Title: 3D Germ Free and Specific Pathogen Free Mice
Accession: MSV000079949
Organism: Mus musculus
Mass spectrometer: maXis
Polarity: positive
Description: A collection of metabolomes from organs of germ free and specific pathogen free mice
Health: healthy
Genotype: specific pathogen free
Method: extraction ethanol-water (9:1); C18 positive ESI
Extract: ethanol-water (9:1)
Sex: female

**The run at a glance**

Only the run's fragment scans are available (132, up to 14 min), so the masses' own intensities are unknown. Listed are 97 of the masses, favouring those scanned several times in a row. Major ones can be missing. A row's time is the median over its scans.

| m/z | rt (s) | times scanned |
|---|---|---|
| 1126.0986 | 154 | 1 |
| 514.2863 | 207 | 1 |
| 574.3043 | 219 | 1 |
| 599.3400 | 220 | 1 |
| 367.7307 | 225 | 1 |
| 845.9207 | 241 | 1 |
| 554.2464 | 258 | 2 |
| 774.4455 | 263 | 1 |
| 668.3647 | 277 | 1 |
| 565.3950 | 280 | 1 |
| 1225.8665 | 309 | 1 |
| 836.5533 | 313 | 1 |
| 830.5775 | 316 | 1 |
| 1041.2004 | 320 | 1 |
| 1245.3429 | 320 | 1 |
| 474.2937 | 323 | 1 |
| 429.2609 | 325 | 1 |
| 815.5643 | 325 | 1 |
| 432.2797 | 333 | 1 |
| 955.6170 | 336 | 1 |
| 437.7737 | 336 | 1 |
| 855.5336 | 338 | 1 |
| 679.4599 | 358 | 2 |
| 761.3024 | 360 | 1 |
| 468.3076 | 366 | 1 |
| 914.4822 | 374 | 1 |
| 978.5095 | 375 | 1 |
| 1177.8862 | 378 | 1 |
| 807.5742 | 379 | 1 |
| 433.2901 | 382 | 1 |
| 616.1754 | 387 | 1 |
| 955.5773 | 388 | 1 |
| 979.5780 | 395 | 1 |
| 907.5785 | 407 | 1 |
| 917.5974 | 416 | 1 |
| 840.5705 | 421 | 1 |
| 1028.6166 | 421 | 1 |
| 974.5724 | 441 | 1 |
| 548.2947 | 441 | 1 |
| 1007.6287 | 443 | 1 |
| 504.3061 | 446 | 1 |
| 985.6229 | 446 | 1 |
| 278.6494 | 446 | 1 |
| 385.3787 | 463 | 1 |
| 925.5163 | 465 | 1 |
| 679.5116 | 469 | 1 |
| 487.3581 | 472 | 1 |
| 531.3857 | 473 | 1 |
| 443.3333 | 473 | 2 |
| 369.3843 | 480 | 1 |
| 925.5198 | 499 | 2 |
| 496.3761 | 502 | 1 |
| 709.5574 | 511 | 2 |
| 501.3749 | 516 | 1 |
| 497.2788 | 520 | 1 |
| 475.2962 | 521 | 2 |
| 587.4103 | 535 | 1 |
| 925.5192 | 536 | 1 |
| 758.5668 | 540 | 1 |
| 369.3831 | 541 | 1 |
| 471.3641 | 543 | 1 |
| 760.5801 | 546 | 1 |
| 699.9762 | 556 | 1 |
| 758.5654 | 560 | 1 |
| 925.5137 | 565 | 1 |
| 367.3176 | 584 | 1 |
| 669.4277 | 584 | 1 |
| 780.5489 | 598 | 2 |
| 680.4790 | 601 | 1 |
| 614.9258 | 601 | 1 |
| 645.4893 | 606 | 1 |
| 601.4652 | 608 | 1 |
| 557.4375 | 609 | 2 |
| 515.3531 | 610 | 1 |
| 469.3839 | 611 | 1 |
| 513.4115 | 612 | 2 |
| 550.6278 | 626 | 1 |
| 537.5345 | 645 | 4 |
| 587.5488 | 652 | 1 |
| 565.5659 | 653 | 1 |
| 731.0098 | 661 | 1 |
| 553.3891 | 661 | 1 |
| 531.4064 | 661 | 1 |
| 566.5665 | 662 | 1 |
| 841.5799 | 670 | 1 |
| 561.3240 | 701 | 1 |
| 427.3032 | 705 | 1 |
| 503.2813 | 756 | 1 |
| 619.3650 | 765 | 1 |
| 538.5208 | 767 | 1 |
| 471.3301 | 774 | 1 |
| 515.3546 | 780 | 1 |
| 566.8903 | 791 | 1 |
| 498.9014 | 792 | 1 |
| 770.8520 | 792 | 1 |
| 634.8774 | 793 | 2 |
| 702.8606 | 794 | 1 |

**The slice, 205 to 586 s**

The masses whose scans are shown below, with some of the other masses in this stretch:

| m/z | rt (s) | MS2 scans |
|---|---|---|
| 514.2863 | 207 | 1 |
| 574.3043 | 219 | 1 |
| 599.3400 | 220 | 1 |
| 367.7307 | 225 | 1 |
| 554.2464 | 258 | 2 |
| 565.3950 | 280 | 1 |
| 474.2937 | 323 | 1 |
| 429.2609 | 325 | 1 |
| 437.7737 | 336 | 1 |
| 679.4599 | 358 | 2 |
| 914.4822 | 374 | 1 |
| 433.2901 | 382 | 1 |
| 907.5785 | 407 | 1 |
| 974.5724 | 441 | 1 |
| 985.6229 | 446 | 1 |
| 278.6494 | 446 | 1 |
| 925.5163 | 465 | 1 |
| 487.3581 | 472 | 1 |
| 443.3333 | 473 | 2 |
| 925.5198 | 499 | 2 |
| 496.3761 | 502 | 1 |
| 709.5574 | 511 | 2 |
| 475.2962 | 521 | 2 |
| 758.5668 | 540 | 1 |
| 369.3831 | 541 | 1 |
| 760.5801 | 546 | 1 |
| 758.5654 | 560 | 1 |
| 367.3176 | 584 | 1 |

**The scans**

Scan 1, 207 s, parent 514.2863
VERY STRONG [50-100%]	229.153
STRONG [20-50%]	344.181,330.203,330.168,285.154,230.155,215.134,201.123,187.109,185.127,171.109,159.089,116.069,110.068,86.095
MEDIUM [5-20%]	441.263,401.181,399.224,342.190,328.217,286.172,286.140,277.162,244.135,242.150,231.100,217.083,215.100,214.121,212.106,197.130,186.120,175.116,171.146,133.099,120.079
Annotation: Ion formula probably C23H40N5O8+.
Annotated peaks:
187.109 C11H13N3+•
201.123 C9H17N2O3+
215.100 C7H13N5O3+•
217.083 C11H11N3O2+•
231.100 C12H13N3O2+•
242.150 C11H20N3O3+
286.140 C12H20N3O5+
286.172 C8H24N5O6+
330.168 C16H26O7+•
330.203 C15H28N3O5+ loss of C8H12N2O3
342.190 C17H28NO6+ loss of C6H12N4O2
344.181 C15H26N3O6+ loss of C8H14N2O2
399.224 C18H31N4O6+ loss of C5H9NO2
401.181 C20H25N4O5+

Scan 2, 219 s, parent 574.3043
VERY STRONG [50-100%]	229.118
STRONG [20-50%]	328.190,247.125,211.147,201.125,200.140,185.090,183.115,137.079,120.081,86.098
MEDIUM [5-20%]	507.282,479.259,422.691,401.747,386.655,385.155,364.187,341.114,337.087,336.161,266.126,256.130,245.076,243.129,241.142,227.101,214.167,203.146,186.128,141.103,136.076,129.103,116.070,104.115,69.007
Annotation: Fragments with one fitting formula: 141.103 C7H13N2O+, 120.081 C8H10N+, 116.070 C5H10NO2+, 69.007 C2HN2O+. Possible markers: 120.081 (phenylalanine immonium).

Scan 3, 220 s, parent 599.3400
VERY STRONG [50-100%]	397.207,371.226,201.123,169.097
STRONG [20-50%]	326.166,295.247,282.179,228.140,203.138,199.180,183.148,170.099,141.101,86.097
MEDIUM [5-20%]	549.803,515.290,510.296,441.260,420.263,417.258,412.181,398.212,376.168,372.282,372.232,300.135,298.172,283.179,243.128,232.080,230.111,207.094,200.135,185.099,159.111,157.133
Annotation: Fragments with one fitting formula: 86.097 C5H12N+. Possible markers: 86.097 (leucine or isoleucine immonium).

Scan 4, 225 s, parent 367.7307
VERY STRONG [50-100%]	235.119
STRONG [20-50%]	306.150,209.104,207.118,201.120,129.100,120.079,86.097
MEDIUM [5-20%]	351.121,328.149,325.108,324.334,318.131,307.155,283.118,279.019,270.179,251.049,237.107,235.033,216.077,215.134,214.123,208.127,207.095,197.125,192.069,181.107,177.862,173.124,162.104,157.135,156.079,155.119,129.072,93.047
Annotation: Fragments with one fitting formula: 157.135 C8H17N2O+, 86.097 C5H12N+. Possible markers: 86.097 (leucine or isoleucine immonium).

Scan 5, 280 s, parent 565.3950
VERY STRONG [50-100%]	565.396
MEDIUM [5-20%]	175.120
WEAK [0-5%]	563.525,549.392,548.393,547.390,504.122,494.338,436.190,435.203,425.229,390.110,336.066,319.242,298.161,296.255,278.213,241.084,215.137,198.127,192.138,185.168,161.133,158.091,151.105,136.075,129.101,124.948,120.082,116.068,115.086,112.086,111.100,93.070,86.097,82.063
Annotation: Fragments with one fitting formula: 161.133 C12H17+, 120.082 C8H10N+, 115.086 C5H11N2O+, 93.070 C7H9+, 86.097 C5H12N+. Possible markers: 120.082 (phenylalanine immonium), 86.097 (leucine or isoleucine immonium).

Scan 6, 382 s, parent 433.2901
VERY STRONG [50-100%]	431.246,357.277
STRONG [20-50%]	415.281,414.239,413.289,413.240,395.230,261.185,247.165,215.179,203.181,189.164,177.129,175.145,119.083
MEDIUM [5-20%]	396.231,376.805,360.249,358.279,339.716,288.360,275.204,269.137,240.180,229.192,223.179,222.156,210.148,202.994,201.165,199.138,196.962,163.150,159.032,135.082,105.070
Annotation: Neutral losses: H2O to 415.281. Fragments with one fitting formula: 105.070 C8H9+.

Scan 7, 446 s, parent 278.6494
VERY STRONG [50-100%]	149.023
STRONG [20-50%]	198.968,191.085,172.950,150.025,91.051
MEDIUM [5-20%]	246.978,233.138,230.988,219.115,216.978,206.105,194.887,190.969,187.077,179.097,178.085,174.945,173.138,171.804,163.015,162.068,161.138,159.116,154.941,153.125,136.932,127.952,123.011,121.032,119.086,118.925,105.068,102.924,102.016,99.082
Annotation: Unassigned.

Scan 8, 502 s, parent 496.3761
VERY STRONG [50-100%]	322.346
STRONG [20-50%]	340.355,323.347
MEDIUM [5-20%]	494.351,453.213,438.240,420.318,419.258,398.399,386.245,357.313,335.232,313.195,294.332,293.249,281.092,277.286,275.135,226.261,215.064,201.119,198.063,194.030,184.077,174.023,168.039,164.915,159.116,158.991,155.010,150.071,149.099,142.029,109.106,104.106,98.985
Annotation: Ion formula probably C25H55NO6P+.

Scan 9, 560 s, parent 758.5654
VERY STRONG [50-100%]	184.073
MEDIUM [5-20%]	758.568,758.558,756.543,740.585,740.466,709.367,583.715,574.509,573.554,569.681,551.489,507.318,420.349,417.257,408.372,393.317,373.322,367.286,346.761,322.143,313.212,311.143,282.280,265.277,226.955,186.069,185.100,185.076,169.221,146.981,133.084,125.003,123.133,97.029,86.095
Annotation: Ion C42H81NO8P+, likely [M+H]+ of C42H80NO8P; structure open.
Annotated peaks:
97.029 C5H5O2+
184.073 C5H15NO4P+
282.280 C18H36NO+
367.286 C22H39O4+
393.317 C28H41O+
420.349 C26H46NO3+
758.568 C42H81NO8P+ (precursor)

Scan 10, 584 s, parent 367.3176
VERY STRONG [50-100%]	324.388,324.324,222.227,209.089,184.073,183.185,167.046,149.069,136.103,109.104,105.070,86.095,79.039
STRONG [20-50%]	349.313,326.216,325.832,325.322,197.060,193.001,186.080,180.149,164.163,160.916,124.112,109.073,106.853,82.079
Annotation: Fragments with one fitting formula: 124.112 C8H14N+, 105.070 C8H9+, 79.039 C2H7O3+.

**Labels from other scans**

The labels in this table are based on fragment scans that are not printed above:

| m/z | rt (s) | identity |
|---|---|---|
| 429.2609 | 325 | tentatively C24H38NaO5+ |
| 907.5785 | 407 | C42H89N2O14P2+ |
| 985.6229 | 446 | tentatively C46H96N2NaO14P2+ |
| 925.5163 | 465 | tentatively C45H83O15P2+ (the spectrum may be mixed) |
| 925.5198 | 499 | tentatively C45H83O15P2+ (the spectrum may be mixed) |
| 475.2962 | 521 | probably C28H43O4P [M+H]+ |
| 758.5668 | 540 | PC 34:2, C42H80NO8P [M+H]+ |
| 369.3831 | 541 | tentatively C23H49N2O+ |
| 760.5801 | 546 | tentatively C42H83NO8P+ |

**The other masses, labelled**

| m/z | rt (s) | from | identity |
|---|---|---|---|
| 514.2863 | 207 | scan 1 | tentatively C23H40N5O8+ |
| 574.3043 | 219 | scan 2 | unassigned |
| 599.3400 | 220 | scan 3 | unassigned |
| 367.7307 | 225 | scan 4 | unassigned |
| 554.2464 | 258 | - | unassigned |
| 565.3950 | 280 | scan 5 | unassigned |
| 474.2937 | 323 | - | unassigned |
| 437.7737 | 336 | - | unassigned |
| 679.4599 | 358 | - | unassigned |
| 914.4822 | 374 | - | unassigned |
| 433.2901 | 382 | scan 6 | unassigned |
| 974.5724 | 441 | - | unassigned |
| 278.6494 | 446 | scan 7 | unassigned |
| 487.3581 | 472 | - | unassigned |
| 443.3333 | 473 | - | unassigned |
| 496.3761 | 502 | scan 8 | tentatively C25H55NO6P+ |
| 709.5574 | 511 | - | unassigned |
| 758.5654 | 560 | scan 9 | probably C42H80NO8P [M+H]+ |
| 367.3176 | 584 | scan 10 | unassigned |